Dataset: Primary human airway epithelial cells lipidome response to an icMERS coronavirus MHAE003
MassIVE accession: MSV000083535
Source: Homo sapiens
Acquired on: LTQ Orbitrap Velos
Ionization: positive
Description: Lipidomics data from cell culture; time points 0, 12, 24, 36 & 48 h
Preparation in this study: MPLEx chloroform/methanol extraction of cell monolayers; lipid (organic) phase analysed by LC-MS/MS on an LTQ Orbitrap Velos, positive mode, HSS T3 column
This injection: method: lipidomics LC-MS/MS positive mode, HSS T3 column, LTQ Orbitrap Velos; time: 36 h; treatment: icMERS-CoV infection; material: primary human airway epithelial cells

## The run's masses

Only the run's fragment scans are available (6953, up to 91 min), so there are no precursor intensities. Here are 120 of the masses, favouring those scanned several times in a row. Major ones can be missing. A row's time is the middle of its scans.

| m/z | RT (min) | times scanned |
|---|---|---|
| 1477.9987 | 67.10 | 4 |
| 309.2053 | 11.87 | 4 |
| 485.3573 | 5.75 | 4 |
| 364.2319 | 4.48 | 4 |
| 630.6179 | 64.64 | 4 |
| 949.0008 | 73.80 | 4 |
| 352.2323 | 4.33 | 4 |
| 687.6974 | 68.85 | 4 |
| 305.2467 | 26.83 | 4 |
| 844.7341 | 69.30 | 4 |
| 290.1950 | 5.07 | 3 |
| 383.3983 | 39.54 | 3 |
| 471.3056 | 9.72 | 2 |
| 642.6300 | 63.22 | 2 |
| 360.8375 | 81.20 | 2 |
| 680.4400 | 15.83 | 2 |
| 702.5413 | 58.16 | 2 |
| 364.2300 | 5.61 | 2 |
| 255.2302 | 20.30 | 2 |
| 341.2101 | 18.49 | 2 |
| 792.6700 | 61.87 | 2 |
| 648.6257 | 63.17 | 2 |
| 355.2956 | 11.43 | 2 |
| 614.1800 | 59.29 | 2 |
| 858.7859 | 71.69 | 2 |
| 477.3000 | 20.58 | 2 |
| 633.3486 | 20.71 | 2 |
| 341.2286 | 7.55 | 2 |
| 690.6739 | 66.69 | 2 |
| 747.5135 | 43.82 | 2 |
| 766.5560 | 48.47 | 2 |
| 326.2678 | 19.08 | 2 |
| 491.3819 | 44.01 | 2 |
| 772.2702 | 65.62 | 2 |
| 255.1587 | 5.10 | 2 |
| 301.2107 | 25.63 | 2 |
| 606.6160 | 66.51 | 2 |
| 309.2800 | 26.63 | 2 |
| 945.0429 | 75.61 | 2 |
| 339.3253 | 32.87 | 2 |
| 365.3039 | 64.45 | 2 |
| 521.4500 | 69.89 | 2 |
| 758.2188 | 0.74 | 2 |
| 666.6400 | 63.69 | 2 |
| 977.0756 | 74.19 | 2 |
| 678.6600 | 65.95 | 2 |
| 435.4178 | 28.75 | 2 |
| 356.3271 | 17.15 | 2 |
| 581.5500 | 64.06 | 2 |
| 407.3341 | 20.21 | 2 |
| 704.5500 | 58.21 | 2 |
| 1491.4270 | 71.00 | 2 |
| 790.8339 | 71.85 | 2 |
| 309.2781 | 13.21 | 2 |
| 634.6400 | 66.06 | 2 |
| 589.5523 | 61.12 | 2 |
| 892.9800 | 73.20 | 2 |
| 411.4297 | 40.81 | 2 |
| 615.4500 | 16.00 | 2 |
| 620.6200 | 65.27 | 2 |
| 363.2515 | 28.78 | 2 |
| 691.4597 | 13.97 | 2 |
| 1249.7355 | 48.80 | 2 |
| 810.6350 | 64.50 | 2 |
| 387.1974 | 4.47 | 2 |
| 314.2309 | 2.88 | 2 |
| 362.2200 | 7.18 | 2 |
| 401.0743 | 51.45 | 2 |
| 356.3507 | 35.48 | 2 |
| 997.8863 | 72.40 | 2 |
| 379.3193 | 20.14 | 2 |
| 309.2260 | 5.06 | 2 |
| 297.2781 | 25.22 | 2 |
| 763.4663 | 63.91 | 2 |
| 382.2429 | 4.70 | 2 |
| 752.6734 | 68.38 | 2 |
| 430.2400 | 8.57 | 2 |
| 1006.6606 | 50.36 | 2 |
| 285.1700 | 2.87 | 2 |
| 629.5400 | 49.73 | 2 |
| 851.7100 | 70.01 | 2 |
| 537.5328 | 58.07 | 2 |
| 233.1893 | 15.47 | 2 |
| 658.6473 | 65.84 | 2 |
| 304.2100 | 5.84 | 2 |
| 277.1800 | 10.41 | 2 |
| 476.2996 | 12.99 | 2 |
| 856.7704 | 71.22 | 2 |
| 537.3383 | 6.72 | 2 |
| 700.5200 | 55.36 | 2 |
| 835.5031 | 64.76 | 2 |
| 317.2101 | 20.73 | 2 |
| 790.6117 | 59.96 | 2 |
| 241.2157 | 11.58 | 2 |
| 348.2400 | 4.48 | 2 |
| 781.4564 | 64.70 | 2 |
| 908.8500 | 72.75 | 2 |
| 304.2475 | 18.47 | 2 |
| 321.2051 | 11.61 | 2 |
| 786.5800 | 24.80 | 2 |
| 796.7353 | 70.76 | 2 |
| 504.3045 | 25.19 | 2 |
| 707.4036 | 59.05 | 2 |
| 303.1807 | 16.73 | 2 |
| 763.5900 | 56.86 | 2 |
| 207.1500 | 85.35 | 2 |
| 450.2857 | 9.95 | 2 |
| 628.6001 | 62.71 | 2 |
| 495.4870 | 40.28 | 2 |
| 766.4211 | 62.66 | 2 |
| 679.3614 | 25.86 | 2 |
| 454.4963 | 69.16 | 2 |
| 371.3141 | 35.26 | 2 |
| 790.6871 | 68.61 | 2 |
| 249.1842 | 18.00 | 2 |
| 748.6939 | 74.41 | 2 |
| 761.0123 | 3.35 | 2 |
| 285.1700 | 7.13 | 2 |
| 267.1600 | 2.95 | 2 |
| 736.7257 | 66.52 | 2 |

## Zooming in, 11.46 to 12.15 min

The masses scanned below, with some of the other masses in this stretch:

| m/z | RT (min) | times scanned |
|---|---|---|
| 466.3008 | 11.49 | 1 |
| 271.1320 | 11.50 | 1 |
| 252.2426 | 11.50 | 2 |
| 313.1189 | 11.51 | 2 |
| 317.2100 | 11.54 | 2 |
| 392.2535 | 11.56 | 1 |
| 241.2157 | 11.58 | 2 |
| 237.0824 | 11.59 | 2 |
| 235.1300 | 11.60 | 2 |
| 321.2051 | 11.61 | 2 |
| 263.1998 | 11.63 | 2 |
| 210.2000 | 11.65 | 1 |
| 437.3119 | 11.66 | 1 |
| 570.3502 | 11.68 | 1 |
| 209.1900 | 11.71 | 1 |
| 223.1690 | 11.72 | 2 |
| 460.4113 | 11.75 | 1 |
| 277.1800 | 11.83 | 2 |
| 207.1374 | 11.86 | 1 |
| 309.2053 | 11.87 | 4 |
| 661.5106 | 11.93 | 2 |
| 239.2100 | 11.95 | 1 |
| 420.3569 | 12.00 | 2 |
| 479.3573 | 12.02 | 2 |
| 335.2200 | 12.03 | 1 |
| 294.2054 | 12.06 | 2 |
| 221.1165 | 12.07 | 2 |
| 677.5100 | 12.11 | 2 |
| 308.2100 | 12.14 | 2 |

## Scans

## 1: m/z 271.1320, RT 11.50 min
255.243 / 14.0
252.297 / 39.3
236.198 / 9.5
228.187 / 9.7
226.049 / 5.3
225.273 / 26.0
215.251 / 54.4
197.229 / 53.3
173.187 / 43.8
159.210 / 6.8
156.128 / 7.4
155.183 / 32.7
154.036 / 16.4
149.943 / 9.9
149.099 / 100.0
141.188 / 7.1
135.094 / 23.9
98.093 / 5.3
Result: Ion formula C17H19O3+; adduct and structure open. A better scan would help confirm this. Some main peaks are unassigned, so the spectrum may be mixed.

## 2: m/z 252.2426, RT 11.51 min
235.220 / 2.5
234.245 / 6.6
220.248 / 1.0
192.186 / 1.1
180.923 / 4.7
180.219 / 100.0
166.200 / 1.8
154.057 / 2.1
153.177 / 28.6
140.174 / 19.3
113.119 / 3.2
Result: Ion formula C15H30N3+; adduct and structure open. A better scan would help confirm this. Some main peaks are unassigned, so the spectrum may be mixed.

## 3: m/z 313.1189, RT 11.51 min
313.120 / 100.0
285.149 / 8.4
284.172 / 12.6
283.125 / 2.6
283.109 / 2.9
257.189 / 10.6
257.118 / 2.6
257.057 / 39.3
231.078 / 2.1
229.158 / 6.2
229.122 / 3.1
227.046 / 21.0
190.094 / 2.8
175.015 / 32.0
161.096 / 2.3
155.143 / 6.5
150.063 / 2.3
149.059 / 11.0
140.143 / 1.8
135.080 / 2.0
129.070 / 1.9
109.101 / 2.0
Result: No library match. Formula candidates: C15H22O5P+ 0.20. Neutral losses: C4H8 to 257.057. Small ions: 155.143 C10H19O+, 109.101 C8H13+.

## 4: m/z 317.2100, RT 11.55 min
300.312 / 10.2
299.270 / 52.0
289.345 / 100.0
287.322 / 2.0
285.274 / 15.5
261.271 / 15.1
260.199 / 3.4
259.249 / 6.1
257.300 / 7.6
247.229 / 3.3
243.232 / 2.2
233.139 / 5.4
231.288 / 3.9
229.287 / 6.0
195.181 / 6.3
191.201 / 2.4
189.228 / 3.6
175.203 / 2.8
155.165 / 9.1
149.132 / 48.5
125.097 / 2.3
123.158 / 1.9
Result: Tentative composition C20H29O3+. Some main peaks are unassigned, so the spectrum may be mixed.

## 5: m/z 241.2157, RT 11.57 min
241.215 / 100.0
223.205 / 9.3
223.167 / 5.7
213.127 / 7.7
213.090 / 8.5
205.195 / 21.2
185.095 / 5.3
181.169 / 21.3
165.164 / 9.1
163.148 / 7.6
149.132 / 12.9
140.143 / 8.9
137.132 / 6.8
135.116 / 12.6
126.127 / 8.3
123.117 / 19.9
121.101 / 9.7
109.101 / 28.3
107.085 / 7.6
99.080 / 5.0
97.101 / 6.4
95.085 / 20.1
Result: C15H29O2+; most likely C15H28O2 as [M+H]+. No structure assigned. Confidence 0.85.
Annotated peaks: 95.085: C7H11+; 97.101: C7H13+; 99.080: C6H11O+; 107.085: C8H11+; 109.101: C8H13+; 121.101: C9H13+; 123.117: C9H15+; 137.132: C10H17+; 163.148: C12H19+; 165.164: C12H21+; 205.195: C15H25+; 223.205: C15H27O+; 241.215: precursor

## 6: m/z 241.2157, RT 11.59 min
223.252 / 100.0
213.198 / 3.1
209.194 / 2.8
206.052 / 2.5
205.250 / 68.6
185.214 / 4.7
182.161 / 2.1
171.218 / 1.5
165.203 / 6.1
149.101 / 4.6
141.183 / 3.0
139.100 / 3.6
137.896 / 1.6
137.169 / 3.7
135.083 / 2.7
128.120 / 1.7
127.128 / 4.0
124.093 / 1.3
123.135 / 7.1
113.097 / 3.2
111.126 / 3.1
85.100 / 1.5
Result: Ion formula C15H29O2+; adduct and structure open. A better scan would help confirm this. Some main peaks are unassigned, so the spectrum may be mixed.

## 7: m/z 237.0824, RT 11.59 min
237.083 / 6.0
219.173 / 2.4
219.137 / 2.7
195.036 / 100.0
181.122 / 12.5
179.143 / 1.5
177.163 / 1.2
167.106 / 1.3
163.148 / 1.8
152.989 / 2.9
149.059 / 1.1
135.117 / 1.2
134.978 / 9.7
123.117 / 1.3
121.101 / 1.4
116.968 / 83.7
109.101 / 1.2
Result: Likely inorganic or metal-containing ion. Confidence 0.93.

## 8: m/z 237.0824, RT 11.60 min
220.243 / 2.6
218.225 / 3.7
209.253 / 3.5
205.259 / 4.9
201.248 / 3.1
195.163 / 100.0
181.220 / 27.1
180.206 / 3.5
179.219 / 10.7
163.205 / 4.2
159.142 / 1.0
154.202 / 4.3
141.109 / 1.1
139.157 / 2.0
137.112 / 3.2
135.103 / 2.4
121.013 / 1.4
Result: Likely inorganic or metal-containing ion. A better scan would help confirm this. Confidence 0.91.

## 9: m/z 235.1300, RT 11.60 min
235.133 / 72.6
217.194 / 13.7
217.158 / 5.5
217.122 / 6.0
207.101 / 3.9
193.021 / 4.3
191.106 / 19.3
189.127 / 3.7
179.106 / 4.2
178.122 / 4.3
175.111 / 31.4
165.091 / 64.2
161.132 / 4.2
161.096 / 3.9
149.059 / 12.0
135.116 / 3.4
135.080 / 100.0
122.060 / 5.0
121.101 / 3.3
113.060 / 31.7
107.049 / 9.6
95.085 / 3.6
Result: C14H19O3+; most likely C14H18O3 as [M+H]+. No structure assigned. Confidence 0.84.
Annotated peaks: 107.049: C7H7O+; 113.060: C6H9O2+; 135.080: C9H11O+; 149.059: C9H9O2+; 161.132: C12H17+; 165.091: C10H13O2+; 175.111: C12H15O+; 179.106: C11H15O2+; 191.106: C12H15O2+; 217.122: C14H17O2+; 235.133: precursor

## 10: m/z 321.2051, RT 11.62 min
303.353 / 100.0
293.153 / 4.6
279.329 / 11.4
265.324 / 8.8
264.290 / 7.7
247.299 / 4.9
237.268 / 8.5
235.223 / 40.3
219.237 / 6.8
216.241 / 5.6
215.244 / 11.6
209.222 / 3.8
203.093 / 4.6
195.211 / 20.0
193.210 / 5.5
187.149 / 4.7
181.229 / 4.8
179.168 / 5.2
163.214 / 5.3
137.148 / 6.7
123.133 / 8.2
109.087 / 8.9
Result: Tentative composition C19H29O4+. A better scan would help confirm this. Some main peaks are unassigned, so the spectrum may be mixed.

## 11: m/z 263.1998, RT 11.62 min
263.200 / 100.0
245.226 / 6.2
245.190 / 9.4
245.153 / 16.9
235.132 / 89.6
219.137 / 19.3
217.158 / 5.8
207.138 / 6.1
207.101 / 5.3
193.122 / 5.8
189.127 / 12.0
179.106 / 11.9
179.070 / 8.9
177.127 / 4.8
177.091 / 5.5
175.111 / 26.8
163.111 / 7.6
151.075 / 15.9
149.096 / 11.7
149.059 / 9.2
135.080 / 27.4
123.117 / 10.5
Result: Tentative composition C17H27O2+. Confidence 0.89.
Annotated peaks: 123.117: C9H15+; 135.080: C9H11O+; 149.059: C9H9O2+; 149.096: C10H13O+; 151.075: C9H11O2+; 163.111: C11H15O+; 175.111: C12H15O+; 177.091: C11H13O2+; 177.127: C12H17O+; 179.106: C11H15O2+; 189.127: C13H17O+; 193.122: C12H17O2+; 207.138: C13H19O2+; 217.158: C15H21O+; 219.137: C14H19O2+; 245.190: C17H25O+; 263.200: precursor

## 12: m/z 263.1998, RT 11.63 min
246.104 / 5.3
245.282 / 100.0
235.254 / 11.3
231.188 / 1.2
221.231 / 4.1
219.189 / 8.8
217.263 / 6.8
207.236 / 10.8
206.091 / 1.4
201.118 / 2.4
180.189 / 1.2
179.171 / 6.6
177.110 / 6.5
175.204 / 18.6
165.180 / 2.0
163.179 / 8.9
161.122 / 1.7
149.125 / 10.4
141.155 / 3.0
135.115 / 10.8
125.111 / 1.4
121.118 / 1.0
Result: Tentative composition C17H27O2+. A better scan would help confirm this. Some main peaks are unassigned, so the spectrum may be mixed.

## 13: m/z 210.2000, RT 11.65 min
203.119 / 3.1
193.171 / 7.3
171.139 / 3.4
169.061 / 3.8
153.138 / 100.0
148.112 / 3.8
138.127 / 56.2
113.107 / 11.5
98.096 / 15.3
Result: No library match. No formula scored well.

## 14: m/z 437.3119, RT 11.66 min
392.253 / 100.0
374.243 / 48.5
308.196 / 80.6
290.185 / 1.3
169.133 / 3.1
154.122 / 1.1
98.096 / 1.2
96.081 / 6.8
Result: Tentative composition C23H41N4O4+. Confidence 0.54.
Annotated peaks: 96.081: C6H10N+; 308.196: C16H26N3O3+; 374.243: C21H32N3O3+; 392.253: C21H34N3O4+

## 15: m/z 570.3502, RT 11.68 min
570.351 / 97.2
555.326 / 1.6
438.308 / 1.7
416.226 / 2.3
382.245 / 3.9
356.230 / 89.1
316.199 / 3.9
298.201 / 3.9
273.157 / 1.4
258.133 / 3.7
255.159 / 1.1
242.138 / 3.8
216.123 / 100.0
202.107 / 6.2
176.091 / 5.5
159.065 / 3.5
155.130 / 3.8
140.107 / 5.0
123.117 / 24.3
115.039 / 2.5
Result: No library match. Formula candidates: C28H54NNaO7P+ 0.18. Small ions: 140.107 C8H14NO+, 123.117 C9H15+.

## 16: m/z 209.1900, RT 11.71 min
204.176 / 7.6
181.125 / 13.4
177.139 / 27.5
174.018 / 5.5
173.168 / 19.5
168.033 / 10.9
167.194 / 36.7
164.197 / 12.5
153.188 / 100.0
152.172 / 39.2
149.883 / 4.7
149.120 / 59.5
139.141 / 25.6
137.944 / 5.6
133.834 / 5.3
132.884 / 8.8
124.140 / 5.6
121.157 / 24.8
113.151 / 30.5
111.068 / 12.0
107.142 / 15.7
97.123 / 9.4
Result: Tentative composition C14H25O+. A better scan would help confirm this. Some main peaks are unassigned, so the spectrum may be mixed.

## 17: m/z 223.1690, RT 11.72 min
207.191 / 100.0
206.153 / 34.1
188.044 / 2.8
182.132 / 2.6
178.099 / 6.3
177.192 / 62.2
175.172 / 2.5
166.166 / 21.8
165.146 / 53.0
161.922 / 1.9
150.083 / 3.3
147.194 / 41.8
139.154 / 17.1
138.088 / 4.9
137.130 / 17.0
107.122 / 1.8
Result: Ion formula C14H23O2+; adduct and structure open. A better scan would help confirm this. Some main peaks are unassigned, so the spectrum may be mixed.

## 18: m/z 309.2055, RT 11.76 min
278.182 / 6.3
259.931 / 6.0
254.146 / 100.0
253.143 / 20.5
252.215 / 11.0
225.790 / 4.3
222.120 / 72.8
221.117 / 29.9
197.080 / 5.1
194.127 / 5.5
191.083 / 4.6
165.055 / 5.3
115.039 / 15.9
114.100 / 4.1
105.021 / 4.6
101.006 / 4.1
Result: Ion formula C18H29O4+; adduct and structure open. A better scan would help confirm this. Some main peaks are unassigned, so the spectrum may be mixed.

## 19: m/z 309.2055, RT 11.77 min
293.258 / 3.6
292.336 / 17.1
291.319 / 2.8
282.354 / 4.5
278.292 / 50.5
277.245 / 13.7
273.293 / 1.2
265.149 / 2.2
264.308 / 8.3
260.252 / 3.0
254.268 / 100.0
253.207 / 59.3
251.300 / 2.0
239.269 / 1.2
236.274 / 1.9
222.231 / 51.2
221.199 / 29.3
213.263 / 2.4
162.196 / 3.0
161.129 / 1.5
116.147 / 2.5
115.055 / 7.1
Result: Tentative composition C18H29O4+. A better scan would help confirm this. Some main peaks are unassigned, so the spectrum may be mixed.

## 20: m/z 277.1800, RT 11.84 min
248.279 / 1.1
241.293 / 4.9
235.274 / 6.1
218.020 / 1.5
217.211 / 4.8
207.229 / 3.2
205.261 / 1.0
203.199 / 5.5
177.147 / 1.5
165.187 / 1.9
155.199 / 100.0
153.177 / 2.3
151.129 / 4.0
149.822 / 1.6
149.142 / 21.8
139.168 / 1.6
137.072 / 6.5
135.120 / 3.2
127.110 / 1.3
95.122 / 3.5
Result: Ion formula C17H25O3+; adduct and structure open. A better scan would help confirm this. Some main peaks are unassigned, so the spectrum may be mixed.

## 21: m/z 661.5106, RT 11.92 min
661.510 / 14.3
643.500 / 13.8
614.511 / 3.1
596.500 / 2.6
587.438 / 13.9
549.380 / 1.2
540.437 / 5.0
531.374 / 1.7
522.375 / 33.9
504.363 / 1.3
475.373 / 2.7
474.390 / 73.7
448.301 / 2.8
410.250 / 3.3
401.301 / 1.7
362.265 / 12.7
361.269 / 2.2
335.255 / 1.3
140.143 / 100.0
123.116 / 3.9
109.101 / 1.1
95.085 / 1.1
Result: Likely inorganic or metal-containing ion. A better scan would help confirm this. Confidence 0.78.

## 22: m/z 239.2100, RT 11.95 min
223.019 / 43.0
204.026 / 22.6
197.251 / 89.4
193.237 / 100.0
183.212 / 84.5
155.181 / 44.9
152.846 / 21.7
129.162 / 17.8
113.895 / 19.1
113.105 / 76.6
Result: Tentative composition C14H27N2O+. A better scan would help confirm this. Some main peaks are unassigned, so the spectrum may be mixed.

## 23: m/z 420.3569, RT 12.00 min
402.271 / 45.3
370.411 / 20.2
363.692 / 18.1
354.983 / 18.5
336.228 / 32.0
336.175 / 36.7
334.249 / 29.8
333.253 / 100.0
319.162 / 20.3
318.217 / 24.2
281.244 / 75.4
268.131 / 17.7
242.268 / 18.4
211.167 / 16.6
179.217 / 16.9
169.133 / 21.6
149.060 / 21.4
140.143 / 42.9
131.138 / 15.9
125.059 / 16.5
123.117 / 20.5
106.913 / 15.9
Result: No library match. No formula scored well. Small ions: 169.133 C9H17N2O+, 140.143 C9H18N+, 123.117 C9H15+.

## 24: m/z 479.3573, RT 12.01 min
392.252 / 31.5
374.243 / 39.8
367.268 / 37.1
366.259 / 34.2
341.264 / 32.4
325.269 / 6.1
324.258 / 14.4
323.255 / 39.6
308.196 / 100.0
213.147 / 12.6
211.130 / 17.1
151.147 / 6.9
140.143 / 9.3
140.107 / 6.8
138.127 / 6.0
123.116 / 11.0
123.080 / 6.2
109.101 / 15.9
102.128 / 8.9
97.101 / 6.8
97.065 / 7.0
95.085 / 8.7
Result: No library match. No formula scored well. Small ions: 140.143 C9H18N+, 140.107 C8H14NO+, 138.127 C9H16N+, 123.116 C9H15+, 123.080 C8H11O+, 109.101 C8H13+, 102.128 C6H16N+, 97.101 C7H13+, 97.065 C6H9O+, 95.085 C7H11+.

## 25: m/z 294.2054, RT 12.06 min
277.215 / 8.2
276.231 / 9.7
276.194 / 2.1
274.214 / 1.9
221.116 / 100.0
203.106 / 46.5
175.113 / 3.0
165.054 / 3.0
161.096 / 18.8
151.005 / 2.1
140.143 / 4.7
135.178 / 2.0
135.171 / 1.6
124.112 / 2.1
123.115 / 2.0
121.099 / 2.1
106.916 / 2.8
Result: C17H28NO3+; most likely C17H24O3 as [M+NH4]+. No structure assigned. Confidence 0.81. Likely class: Benzene and substituted derivatives.
Annotated peaks: 161.096: C11H13O+; 221.116: C13H17O3+

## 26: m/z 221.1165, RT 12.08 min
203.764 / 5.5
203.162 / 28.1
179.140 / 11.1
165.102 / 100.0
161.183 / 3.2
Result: Ion formula C13H17O3+; adduct and structure open. A better scan would help confirm this. Some main peaks are unassigned, so the spectrum may be mixed.

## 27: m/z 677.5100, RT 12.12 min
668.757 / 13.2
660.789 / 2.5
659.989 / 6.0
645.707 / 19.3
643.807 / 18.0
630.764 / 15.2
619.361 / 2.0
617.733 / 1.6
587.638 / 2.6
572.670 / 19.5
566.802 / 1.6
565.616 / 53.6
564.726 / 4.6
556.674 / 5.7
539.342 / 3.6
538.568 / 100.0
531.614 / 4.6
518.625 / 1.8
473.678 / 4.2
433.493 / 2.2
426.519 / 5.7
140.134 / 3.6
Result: Likely inorganic or metal-containing ion. Confidence 0.65.

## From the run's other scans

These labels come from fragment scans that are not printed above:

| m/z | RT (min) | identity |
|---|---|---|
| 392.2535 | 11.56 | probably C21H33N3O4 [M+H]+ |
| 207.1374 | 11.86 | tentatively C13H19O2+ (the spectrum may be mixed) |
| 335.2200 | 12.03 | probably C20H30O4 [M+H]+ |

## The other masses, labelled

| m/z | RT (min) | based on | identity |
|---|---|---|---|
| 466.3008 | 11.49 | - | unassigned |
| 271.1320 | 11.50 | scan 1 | probably C17H19O3+ (the spectrum may be mixed) |
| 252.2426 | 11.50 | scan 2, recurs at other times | probably C15H30N3+ (the spectrum may be mixed) (perhaps background, or a peak's tail) |
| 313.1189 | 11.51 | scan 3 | unassigned |
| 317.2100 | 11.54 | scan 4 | tentatively C20H29O3+ (the spectrum may be mixed) |
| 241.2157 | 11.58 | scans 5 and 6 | probably C15H28O2 [M+H]+ |
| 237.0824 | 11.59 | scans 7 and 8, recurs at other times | probably an inorganic or metal-containing ion (perhaps background, or a peak's tail) |
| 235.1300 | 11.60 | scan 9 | probably C14H18O3 [M+H]+ |
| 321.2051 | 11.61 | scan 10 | tentatively C19H29O4+ (the spectrum may be mixed) |
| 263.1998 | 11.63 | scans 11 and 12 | tentatively C17H27O2+ |
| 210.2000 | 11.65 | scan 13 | unassigned |
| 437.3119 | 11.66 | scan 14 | tentatively C23H41N4O4+ |
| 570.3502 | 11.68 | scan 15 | unassigned |
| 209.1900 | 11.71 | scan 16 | tentatively C14H25O+ (the spectrum may be mixed) |
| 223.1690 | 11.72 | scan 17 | probably C14H23O2+ (the spectrum may be mixed) |
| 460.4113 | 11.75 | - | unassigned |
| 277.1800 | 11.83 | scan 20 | probably C17H25O3+ (the spectrum may be mixed) |
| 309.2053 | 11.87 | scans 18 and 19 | probably C18H29O4+ (the spectrum may be mixed) |
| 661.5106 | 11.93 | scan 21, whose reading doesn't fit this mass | unassigned |
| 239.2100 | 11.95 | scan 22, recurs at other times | tentatively C14H27N2O+ (the spectrum may be mixed) (perhaps background, or a peak's tail) |
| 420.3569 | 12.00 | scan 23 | unassigned |
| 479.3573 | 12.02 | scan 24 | unassigned |
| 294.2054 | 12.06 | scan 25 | probably C17H24O3 [M+NH4]+ |
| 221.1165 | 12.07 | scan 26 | probably C13H17O3+ (the spectrum may be mixed) |
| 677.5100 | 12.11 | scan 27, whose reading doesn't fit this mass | unassigned |
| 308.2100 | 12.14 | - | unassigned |